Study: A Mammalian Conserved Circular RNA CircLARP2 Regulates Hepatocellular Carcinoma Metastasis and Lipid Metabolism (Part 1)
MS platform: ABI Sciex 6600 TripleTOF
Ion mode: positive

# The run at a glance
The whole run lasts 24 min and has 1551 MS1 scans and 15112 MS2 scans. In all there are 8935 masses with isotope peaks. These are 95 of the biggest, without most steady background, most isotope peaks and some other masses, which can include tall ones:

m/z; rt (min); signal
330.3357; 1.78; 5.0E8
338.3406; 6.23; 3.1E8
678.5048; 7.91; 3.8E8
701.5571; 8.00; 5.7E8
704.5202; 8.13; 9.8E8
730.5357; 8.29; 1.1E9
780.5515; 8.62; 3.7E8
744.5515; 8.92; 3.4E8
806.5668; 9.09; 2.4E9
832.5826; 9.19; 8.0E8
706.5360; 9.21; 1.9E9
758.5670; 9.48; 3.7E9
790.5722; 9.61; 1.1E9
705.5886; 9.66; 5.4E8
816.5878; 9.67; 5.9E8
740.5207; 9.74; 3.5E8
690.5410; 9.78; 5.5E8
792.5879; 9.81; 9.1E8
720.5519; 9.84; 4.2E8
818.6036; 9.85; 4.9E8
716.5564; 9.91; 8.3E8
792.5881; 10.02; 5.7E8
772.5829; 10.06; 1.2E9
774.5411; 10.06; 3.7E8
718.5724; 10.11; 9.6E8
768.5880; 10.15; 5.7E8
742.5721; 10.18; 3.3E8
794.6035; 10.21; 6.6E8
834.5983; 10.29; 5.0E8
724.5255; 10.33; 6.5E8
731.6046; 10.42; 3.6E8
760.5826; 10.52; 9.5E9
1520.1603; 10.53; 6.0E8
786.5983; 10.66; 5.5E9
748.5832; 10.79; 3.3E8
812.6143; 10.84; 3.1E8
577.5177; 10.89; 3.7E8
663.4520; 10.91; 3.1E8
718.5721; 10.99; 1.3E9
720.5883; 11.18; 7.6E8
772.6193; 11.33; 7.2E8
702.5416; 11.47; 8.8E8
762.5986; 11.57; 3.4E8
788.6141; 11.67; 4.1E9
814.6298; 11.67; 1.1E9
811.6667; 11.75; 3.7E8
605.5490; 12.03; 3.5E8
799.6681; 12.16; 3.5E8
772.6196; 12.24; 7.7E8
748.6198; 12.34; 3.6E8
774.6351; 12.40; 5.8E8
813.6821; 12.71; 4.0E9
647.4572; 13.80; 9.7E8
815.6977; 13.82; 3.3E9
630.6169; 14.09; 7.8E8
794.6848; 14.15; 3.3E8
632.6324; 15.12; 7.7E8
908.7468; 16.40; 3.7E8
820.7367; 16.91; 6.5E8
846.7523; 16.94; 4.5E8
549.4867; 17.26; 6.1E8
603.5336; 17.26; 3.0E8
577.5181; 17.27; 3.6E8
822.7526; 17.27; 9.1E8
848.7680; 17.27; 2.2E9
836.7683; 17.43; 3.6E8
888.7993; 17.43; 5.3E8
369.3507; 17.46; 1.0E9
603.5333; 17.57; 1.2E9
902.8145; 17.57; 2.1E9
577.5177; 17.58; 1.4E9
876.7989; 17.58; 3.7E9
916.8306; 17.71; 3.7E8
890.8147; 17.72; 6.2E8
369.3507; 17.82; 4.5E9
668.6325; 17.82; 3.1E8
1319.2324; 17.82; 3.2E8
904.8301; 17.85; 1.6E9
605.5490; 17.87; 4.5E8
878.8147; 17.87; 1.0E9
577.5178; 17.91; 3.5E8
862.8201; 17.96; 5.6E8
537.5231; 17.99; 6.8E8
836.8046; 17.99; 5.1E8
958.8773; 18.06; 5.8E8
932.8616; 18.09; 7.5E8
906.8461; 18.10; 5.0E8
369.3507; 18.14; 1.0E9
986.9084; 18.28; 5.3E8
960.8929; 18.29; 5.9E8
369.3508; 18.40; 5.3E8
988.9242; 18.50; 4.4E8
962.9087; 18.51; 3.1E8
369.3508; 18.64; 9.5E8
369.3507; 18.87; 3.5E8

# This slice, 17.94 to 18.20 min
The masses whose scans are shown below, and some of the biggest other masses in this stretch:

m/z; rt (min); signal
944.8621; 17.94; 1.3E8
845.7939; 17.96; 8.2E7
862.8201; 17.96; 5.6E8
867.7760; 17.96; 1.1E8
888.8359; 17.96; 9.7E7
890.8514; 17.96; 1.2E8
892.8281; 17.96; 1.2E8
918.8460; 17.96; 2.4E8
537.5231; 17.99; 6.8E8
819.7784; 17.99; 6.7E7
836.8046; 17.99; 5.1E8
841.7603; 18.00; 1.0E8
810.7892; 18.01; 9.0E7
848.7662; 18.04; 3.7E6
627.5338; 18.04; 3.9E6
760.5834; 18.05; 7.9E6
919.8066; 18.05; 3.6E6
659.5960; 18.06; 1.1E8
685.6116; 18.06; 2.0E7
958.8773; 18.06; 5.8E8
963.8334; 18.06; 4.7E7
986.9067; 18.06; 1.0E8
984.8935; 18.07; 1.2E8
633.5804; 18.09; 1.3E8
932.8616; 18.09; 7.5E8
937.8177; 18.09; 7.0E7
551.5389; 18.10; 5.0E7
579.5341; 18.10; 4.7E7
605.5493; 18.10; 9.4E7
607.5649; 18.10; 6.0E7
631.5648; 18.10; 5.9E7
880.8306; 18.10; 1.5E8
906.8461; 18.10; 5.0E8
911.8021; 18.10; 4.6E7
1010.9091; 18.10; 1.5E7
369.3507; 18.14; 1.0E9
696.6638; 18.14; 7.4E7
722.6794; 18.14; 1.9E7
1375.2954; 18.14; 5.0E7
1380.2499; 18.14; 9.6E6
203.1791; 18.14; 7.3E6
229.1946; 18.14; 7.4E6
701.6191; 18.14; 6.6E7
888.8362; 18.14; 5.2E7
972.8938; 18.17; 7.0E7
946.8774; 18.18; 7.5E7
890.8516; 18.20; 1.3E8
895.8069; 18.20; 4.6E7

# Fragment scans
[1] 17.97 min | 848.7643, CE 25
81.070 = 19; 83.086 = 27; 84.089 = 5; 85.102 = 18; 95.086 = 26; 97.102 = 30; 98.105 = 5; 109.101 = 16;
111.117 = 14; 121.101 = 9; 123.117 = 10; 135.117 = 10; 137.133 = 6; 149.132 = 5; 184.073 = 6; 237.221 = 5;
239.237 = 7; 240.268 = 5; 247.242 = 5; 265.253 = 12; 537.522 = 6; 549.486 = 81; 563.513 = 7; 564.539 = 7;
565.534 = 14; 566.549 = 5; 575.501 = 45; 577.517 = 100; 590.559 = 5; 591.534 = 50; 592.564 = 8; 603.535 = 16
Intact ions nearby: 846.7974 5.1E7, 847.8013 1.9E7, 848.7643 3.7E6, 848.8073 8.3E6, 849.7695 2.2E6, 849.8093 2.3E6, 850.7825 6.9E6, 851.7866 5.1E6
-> Composition C53H102NO6+; not identified further. The spectrum may be mixed.

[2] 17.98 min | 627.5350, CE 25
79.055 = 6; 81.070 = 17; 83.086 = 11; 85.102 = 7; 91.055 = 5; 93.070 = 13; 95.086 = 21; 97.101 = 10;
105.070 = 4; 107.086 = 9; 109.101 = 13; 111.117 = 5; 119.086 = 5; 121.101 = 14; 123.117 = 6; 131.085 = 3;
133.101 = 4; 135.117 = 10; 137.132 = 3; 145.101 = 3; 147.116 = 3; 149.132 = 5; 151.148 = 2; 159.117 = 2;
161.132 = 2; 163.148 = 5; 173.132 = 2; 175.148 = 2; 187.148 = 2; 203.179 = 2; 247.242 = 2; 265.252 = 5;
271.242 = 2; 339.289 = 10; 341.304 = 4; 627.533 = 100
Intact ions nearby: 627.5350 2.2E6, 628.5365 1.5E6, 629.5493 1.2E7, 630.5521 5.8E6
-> C41H71O4+; most likely C41H72O5 as [M+H-H2O]+. No structure assigned. Confidence 0.96.
Peaks:
  627.533 precursor
  341.304 C21H41O3+
  339.289 C21H39O3+
  271.242 C20H31+
  265.252 C18H33O+
  247.242 C18H31+
  203.179 C15H23+
  187.148 C14H19+
  175.148 C13H19+
  173.132 C13H17+
  163.148 C12H19+
  161.132 C12H17+
  159.117 C12H15+
  151.148 C11H19+
  149.132 C11H17+
  147.116 C11H15+
  145.101 C11H13+
  137.132 C10H17+
  135.117 C10H15+
  133.101 C10H13+
  131.085 C10H11+
  123.117 C9H15+
  121.101 C9H13+
  119.086 C9H11+
  111.117 C8H15+
  109.101 C8H13+
  107.086 C8H11+
  105.070 C8H9+
  97.101 C7H13+
  95.086 C7H11+
  93.070 C7H9+
  91.055 C7H7+
  85.102 C6H13+
  83.086 C6H11+
  81.070 C6H9+
  79.055 C6H7+

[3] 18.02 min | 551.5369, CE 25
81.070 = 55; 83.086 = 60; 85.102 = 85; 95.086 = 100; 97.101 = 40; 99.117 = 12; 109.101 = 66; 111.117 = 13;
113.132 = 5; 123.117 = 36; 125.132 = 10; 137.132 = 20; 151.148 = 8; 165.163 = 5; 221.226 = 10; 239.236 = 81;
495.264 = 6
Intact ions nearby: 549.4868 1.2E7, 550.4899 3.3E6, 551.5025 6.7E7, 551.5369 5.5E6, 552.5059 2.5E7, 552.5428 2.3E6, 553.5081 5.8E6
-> Composition C36H71O3+; not identified further. Confidence 0.97.
Peaks:
  239.236 C16H31O+
  221.226 C16H29+
  165.163 C12H21+
  151.148 C11H19+
  137.132 C10H17+
  125.132 C9H17+
  123.117 C9H15+
  113.132 C8H17+
  111.117 C8H15+
  109.101 C8H13+
  99.117 C7H15+
  97.101 C7H13+
  95.086 C7H11+
  85.102 C6H13+
  83.086 C6H11+
  81.070 C6H9+

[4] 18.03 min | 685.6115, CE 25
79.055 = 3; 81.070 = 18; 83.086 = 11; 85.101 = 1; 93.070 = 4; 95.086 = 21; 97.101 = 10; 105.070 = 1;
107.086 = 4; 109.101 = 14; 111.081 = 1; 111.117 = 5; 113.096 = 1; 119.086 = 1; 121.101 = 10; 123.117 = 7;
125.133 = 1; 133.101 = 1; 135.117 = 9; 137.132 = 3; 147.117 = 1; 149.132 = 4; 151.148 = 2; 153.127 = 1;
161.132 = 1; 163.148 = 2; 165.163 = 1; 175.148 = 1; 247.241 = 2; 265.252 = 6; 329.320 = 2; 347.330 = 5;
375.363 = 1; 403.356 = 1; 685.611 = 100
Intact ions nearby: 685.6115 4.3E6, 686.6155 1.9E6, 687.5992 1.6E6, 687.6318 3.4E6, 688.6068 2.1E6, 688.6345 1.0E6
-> Composition C45H81O4+; not identified further. A better scan would help confirm this. Confidence 0.96.
Peaks:
  685.611 precursor
  403.356 C27H47O2+
  375.363 C26H47O+
  347.330 C24H43O+
  329.320 C24H41+
  265.252 C18H33O+
  247.241 C18H31+
  175.148 C13H19+
  165.163 C12H21+
  163.148 C12H19+
  161.132 C12H17+
  153.127 C10H17O+
  151.148 C11H19+
  149.132 C11H17+
  147.117 C11H15+
  137.132 C10H17+
  135.117 C10H15+
  133.101 C10H13+
  125.133 C9H17+
  123.117 C9H15+
  121.101 C9H13+
  119.086 C9H11+
  113.096 C7H13O+
  111.117 C8H15+
  111.081 C7H11O+
  109.101 C8H13+
  107.086 C8H11+
  105.070 C8H9+
  97.101 C7H13+
  95.086 C7H11+
  93.070 C7H9+
  85.101 C6H13+
  83.086 C6H11+
  81.070 C6H9+
  79.055 C6H7+

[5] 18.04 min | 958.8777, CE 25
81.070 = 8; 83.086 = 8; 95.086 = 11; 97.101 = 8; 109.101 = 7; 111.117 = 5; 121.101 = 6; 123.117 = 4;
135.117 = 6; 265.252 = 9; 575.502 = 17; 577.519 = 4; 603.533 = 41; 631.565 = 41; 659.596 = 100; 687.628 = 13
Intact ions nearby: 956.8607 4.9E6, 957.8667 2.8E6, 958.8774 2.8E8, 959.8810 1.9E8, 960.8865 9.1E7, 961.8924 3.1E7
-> Level 3: TG 58:3 | C61H112O6 | [M+NH4]+.
Peaks:
  687.628 C45H83O4+
  659.596 C43H79O4+
  631.565 C41H75O4+
  603.533 C39H71O4+
  577.519 C37H69O4+
  575.502 C37H67O4+
  265.252 C18H33O+
  135.117 C10H15+
  123.117 C9H15+
  121.101 C9H13+
  111.117 C8H15+
  109.101 C8H13+
  97.101 C7H13+
  95.086 C7H11+
  83.086 C6H11+
  81.070 C6H9+

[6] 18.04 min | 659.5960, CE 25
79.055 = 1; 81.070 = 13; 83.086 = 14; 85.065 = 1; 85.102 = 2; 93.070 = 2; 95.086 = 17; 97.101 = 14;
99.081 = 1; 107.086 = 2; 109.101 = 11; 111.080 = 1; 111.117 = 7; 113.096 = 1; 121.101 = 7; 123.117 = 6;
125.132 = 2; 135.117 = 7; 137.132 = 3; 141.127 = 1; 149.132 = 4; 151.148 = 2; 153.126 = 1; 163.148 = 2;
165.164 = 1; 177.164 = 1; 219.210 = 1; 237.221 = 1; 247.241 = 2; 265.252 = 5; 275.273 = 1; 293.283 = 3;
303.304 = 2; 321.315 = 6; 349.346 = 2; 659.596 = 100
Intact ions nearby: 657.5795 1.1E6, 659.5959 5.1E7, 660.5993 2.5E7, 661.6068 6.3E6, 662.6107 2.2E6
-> Comes out with scan 5, which has this ion among its fragments, so it may be a piece broken off in the ion source. From this scan alone: Composition C43H79O4+; not identified further. Confidence 0.99.
Peaks:
  659.596 precursor
  349.346 C24H45O+
  321.315 C22H41O+
  303.304 C22H39+
  275.273 C20H35+
  265.252 C18H33O+
  247.241 C18H31+
  237.221 C16H29O+
  219.210 C16H27+
  177.164 C13H21+
  165.164 C12H21+
  163.148 C12H19+
  151.148 C11H19+
  149.132 C11H17+
  141.127 C9H17O+
  137.132 C10H17+
  135.117 C10H15+
  125.132 C9H17+
  123.117 C9H15+
  121.101 C9H13+
  113.096 C7H13O+
  111.117 C8H15+
  111.080 C7H11O+
  109.101 C8H13+
  107.086 C8H11+
  99.081 C6H11O+
  97.101 C7H13+
  95.086 C7H11+
  93.070 C7H9+
  85.102 C6H13+
  85.065 C5H9O+
  83.086 C6H11+
  81.070 C6H9+
  79.055 C6H7+

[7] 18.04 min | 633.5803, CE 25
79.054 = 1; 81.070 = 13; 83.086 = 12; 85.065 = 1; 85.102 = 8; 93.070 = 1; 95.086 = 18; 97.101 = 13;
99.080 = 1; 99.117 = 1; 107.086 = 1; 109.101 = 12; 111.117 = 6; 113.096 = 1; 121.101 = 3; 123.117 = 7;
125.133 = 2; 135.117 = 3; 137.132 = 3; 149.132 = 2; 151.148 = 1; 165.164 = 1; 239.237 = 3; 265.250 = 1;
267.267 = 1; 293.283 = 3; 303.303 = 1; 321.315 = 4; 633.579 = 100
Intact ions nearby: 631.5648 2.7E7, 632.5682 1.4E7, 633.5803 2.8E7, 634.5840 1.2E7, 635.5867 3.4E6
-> Composition C41H77O4+; not identified further. Confidence 0.94.
Peaks:
  633.579 precursor
  321.315 C22H41O+
  293.283 C20H37O+
  239.237 C16H31O+
  165.164 C12H21+
  151.148 C11H19+
  149.132 C11H17+
  137.132 C10H17+
  135.117 C10H15+
  125.133 C9H17+
  123.117 C9H15+
  121.101 C9H13+
  113.096 C7H13O+
  111.117 C8H15+
  109.101 C8H13+
  107.086 C8H11+
  99.117 C7H15+
  99.080 C6H11O+
  97.101 C7H13+
  95.086 C7H11+
  93.070 C7H9+
  85.102 C6H13+
  85.065 C5H9O+
  83.086 C6H11+
  81.070 C6H9+
  79.054 C6H7+

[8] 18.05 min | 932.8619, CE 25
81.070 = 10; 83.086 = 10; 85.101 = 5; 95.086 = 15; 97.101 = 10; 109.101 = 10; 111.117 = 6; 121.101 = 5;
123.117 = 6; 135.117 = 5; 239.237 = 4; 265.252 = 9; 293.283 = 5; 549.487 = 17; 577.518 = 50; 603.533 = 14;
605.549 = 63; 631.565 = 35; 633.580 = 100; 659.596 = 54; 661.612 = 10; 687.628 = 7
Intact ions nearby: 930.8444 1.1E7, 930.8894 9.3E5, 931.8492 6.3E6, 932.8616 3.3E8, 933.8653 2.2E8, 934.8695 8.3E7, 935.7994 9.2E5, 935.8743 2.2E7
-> triacylglycerol; TG 56:2; C59H110O6; [M+NH4]+.
Peaks:
  687.628 C45H83O4+
  661.612 C43H81O4+
  659.596 C43H79O4+
  633.580 C41H77O4+
  631.565 C41H75O4+
  605.549 C39H73O4+
  577.518 C37H69O4+
  549.487 C35H65O4+
  239.237 C16H31O+
  135.117 C10H15+
  123.117 C9H15+
  121.101 C9H13+
  111.117 C8H15+
  109.101 C8H13+
  97.101 C7H13+
  95.086 C7H11+
  85.101 C6H13+
  83.086 C6H11+
  81.070 C6H9+

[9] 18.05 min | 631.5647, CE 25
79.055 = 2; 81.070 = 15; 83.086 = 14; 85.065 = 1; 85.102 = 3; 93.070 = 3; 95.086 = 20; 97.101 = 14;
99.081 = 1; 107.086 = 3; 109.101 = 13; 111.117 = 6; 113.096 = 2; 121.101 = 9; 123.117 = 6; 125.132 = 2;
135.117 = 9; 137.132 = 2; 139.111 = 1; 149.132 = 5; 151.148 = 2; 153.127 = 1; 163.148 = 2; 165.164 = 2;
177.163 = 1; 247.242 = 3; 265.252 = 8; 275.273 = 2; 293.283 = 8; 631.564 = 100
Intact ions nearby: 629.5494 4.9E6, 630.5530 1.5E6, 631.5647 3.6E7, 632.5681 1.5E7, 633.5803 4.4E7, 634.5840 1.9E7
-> Elutes with scan 8, whose fragments include this mass, so it may be a piece broken off in the ion source. From this scan alone: Composition C41H75O4+; not identified further. Confidence 0.95.
Peaks:
  631.564 precursor
  275.273 C20H35+
  247.242 C18H31+
  177.163 C13H21+
  165.164 C12H21+
  163.148 C12H19+
  153.127 C10H17O+
  151.148 C11H19+
  149.132 C11H17+
  139.111 C9H15O+
  137.132 C10H17+
  135.117 C10H15+
  125.132 C9H17+
  123.117 C9H15+
  121.101 C9H13+
  113.096 C7H13O+
  111.117 C8H15+
  109.101 C8H13+
  107.086 C8H11+
  99.081 C6H11O+
  97.101 C7H13+
  95.086 C7H11+
  93.070 C7H9+
  85.102 C6H13+
  85.065 C5H9O+
  83.086 C6H11+
  81.070 C6H9+
  79.055 C6H7+

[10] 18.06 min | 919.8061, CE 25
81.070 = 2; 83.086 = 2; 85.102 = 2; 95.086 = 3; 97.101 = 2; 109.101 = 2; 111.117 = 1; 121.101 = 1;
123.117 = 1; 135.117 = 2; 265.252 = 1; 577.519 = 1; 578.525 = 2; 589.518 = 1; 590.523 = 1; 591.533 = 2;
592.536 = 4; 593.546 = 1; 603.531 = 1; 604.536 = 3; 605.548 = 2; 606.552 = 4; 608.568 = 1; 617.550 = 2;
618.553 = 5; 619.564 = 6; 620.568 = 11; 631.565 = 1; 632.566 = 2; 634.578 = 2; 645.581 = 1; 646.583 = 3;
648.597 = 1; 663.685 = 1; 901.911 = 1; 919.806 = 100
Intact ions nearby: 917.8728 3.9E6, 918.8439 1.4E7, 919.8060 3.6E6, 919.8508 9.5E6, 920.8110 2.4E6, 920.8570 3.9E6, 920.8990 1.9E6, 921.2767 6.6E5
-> Ion formula probably C59H108NaO5+. This ion alone may not settle the call. Confidence 0.85. The spectrum may be mixed.
Peaks:
  919.806 precursor
  619.564 C38H76NaO4+
  605.548 C37H74NaO4+
  603.531 C37H72NaO4+
  265.252 C18H33O+
  135.117 C10H15+
  123.117 C9H15+
  121.101 C9H13+
  111.117 C8H15+
  109.101 C8H13+
  97.101 C7H13+
  95.086 C7H11+
  85.102 C6H13+
  83.086 C6H11+
  81.070 C6H9+

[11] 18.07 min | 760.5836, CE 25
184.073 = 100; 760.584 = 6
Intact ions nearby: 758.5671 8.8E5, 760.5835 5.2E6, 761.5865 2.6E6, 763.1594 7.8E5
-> C42H83NO8P+; most likely C42H82NO8P as [M+H]+. No structure assigned. Confidence 0.94.
Peaks:
  760.584 precursor
  184.073 C5H15NO4P+

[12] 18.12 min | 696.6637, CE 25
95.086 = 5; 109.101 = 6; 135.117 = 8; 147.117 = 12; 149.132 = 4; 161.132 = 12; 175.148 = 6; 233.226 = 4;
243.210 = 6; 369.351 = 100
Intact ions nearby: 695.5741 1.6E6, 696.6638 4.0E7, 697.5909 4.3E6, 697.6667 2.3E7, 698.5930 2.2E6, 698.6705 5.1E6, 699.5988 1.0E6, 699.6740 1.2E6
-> Fragments are those of a cholesteryl ester. Mass fits CE 20:1, C47H82O2, as [M+NH4]+.
Peaks:
  369.351 C27H45+
  243.210 C18H27+
  233.226 C17H29+
  175.148 C13H19+
  161.132 C12H17+
  149.132 C11H17+
  147.117 C11H15+
  135.117 C10H15+
  109.101 C8H13+
  95.086 C7H11+

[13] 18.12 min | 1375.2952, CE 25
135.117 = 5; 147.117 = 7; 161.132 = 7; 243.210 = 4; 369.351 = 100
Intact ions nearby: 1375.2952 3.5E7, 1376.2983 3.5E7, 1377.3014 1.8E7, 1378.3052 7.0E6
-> Appears at about the same time as scan 12, and together they fit one molecule, C47H82O2, as [M+NH4]+ there and [2M+NH4]+ here. Tentatively the lipid CE 20:1 (C47H82O2, [2M+NH4]+). This ion alone may not settle the call. Confidence 0.85.
Peaks:
  369.351 C27H45+
  243.210 C18H27+
  161.132 C12H17+
  147.117 C11H15+
  135.117 C10H15+

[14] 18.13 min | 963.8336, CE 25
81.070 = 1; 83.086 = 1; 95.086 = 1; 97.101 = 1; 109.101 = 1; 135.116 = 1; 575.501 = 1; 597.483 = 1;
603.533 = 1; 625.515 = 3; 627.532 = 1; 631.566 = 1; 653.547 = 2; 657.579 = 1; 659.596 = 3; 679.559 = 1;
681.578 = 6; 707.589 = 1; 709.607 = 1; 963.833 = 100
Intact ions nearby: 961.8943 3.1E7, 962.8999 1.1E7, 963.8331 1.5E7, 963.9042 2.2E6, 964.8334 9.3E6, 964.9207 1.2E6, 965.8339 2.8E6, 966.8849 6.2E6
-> Comes out with scan 5, and together they fit one molecule, C61H112O6, as [M+NH4]+ there and [M+Na]+ here. So this ion is probably C61H112NaO6+.
Peaks:
  963.833 precursor
  681.578 C43H78NaO4+
  659.596 C41H80NaO4+
  657.579 C41H78NaO4+
  653.547 C41H74NaO4+
  627.532 C39H72NaO4+
  575.501 C35H68NaO4+
  135.116 C10H15+
  109.101 C8H13+
  97.101 C7H13+
  95.086 C7H11+
  83.086 C6H11+
  81.070 C6H9+

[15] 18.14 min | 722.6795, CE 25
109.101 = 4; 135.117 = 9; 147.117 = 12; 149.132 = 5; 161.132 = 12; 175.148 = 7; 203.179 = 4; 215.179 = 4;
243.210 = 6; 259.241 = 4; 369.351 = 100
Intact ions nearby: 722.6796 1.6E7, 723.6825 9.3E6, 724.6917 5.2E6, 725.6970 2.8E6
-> Level 3: CE 22:2 | C49H84O2 | [M+NH4]+. The chain is known only by its carbons and double bonds.
Peaks:
  369.351 C27H45+
  215.179 C16H23+
  203.179 C15H23+
  175.148 C13H19+
  161.132 C12H17+
  149.132 C11H17+
  147.117 C11H15+
  135.117 C10H15+
  109.101 C8H13+

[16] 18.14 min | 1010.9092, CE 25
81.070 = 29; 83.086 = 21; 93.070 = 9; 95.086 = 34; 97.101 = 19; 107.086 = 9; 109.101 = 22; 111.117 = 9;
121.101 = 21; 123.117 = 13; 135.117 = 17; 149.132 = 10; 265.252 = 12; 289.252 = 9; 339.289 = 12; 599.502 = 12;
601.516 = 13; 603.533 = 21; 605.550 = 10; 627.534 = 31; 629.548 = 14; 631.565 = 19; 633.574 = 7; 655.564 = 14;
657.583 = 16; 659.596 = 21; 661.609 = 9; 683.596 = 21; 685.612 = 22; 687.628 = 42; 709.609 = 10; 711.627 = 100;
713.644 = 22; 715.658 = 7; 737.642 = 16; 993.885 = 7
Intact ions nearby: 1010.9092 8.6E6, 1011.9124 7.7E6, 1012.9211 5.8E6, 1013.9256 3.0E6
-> [M+NH4]+ of TG 62:5, C65H116O6 (rule-based lipid annotation).
Peaks:
  993.885 C65H117O6+ loss of NH3
  737.642 C49H85O4+
  713.644 C47H85O4+
  711.627 C47H83O4+
  687.628 C45H83O4+
  685.612 C45H81O4+
  683.596 C45H79O4+
  659.596 C43H79O4+
  657.583 C43H77O4+
  631.565 C41H75O4+
  627.534 C41H71O4+
  605.550 C39H73O4+
  599.502 C39H67O4+
  339.289 C21H39O3+
  289.252 C20H33O+
  265.252 C18H33O+
  149.132 C11H17+
  135.117 C10H15+
  123.117 C9H15+
  121.101 C9H13+
  111.117 C8H15+
  109.101 C8H13+
  107.086 C8H11+
  97.101 C7H13+
  95.086 C7H11+
  93.070 C7H9+
  83.086 C6H11+
  81.070 C6H9+

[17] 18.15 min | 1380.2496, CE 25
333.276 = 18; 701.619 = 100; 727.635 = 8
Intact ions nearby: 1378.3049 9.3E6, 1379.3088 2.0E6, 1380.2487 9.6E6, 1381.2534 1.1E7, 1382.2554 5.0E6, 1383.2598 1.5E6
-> Comes out with scan 12, and the two masses fit one molecule, C47H82O2, as [M+NH4]+ there and [2M+Na]+ here. So this ion is probably C94H164NaO4+.

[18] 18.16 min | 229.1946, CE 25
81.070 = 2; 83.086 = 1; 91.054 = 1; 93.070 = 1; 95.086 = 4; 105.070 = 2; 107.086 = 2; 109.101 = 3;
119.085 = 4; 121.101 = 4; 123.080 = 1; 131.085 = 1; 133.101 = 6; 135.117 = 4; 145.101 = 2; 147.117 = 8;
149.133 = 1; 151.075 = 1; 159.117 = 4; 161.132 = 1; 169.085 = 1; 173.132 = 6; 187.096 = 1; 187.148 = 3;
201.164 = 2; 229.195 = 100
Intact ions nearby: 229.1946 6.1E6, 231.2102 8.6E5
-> Composition C17H25+; not identified further. Confidence 0.99.
Peaks:
  229.195 precursor
  201.164 C15H21+ loss of C2H4
  187.148 C14H19+ loss of C3H6
  173.132 C13H17+ loss of C4H8
  161.132 C12H17+ loss of C5H8
  159.117 C12H15+ loss of C5H10
  149.133 C11H17+ loss of C6H8
  147.117 C11H15+ loss of C6H10
  145.101 C11H13+ loss of C6H12
  135.117 C10H15+ loss of C7H10
  133.101 C10H13+ loss of C7H12
  131.085 C10H11+ loss of C7H14
  121.101 C9H13+
  119.085 C9H11+
  109.101 C8H13+
  107.086 C8H11+
  105.070 C8H9+
  95.086 C7H11+
  93.070 C7H9+
  91.054 C7H7+
  83.086 C6H11+
  81.070 C6H9+

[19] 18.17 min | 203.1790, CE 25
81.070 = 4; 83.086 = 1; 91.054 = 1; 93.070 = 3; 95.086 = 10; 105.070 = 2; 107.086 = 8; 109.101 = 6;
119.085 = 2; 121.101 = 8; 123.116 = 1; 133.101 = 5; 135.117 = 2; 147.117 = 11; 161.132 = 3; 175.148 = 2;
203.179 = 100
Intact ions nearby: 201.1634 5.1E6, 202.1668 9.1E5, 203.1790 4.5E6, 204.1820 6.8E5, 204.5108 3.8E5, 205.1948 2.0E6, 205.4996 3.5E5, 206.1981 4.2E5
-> Composition C15H23+; not identified further. Confidence 1.00.
Peaks:
  203.179 precursor
  175.148 C13H19+ loss of C2H4
  161.132 C12H17+ loss of C3H6
  147.117 C11H15+ loss of C4H8
  135.117 C10H15+ loss of C5H8
  133.101 C10H13+ loss of C5H10
  123.116 C9H15+ loss of C6H8
  121.101 C9H13+ loss of C6H10
  119.085 C9H11+ loss of C6H12
  109.101 C8H13+ loss of C7H10
  107.086 C8H11+ loss of C7H12
  105.070 C8H9+ loss of C7H14
  95.086 C7H11+
  93.070 C7H9+
  91.054 C7H7+
  83.086 C6H11+
  81.070 C6H9+

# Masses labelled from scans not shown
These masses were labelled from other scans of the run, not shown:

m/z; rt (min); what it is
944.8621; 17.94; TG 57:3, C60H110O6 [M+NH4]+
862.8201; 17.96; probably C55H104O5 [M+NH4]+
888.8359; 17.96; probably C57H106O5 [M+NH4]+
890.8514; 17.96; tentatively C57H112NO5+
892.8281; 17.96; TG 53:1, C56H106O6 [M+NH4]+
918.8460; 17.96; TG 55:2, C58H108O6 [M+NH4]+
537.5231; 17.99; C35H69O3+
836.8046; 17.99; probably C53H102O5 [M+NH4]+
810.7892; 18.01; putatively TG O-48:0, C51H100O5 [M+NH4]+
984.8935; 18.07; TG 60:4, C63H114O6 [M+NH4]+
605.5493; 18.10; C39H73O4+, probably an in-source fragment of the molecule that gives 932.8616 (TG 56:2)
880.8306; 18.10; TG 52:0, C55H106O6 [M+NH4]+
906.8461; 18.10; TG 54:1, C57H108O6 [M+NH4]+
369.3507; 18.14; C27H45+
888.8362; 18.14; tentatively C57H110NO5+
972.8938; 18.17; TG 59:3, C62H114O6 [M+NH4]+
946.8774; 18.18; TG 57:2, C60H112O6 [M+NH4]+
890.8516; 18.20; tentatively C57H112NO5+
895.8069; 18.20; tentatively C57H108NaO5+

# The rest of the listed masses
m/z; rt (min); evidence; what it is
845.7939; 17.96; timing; probably [M+H]+ of the molecule that gives 862.8201 (C55H104O5)
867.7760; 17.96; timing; probably [M+Na]+ of the molecule that gives 862.8201 (C55H104O5)
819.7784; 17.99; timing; probably [M+H]+ of the molecule that gives 836.8046 (C53H102O5)
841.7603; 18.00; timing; probably [M+Na]+ of the molecule that gives 836.8046 (C53H102O5)
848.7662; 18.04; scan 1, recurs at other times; probably C53H102NO6+ (the spectrum may be mixed) (perhaps background, or a peak's tail)
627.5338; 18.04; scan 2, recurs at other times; probably C41H72O5 [M+H-H2O]+ (perhaps background, or a peak's tail)
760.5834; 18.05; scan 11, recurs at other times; probably C42H82NO8P [M+H]+ (perhaps background, or a peak's tail)
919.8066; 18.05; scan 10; tentatively C59H108NaO5+ (the spectrum may be mixed)
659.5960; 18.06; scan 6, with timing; C43H79O4+, probably an in-source fragment of the molecule that gives 932.8616 (TG 56:2)
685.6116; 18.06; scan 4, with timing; C45H81O4+, probably an in-source fragment of the molecule that gives 1010.9091 (TG 62:5)
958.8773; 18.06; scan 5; TG 58:3, C61H112O6 [M+NH4]+
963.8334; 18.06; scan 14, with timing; probably [M+Na]+ of the molecule that gives 958.8773 (TG 58:3)
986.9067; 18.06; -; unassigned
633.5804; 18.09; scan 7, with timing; C41H77O4+, probably an in-source fragment of the molecule that gives 932.8616 (TG 56:2)
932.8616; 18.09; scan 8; TG 56:2, C59H110O6 [M+NH4]+
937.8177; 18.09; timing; probably [M+Na]+ of the molecule that gives 932.8616 (TG 56:2)
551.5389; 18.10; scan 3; C36H71O3+
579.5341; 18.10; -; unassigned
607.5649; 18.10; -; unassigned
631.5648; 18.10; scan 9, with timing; C41H75O4+, probably an in-source fragment of the molecule that gives 932.8616 (TG 56:2)
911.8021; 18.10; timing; probably [M+Na]+ of the molecule that gives 906.8461 (TG 54:1)
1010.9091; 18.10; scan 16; TG 62:5, C65H116O6 [M+NH4]+
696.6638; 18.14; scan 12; CE 20:1, C47H82O2 [M+NH4]+
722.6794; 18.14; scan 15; CE 22:2, C49H84O2 [M+NH4]+
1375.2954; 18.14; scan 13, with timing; probably [2M+NH4]+ of the molecule that gives 696.6638 (CE 20:1)
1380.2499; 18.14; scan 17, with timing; probably [2M+Na]+ of the molecule that gives 696.6638 (CE 20:1)
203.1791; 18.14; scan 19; C15H23+
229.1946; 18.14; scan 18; C17H25+
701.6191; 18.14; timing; probably [M+Na]+ of the molecule that gives 696.6638 (CE 20:1)

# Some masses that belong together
- At 17.96 min, 3 masses probably come from one molecule, C55H104O5: 862.8201 [M+NH4]+, 845.7939 [M+H]+ and 867.7760 [M+Na]+.
- At 17.99 min, 3 masses probably come from one molecule, C53H102O5: 836.8046 [M+NH4]+, 819.7784 [M+H]+ and 841.7603 [M+Na]+.
- At 18.06 min, 2 masses probably come from one molecule, TG 58:3 (C61H112O6): 958.8773 [M+NH4]+ and 963.8334 [M+Na]+.
- At 18.09 min, 6 masses probably come from one molecule, TG 56:2 (C59H110O6): 932.8616 [M+NH4]+, 937.8177 [M+Na]+, 605.5493 fragment, 631.5648 fragment, 633.5804 fragment and 659.5960 fragment.
- At 18.10 min, 2 masses probably come from one molecule, TG 62:5 (C65H116O6): 1010.9091 [M+NH4]+ and 685.6116 fragment.
- At 18.10 min, 2 masses probably come from one molecule, TG 54:1 (C57H108O6): 906.8461 [M+NH4]+ and 911.8021 [M+Na]+.
- At 18.14 min, 4 masses probably come from one molecule, CE 20:1 (C47H82O2): 696.6638 [M+NH4]+, 701.6191 [M+Na]+, 1380.2499 [2M+Na]+ and 1375.2954 [2M+NH4]+.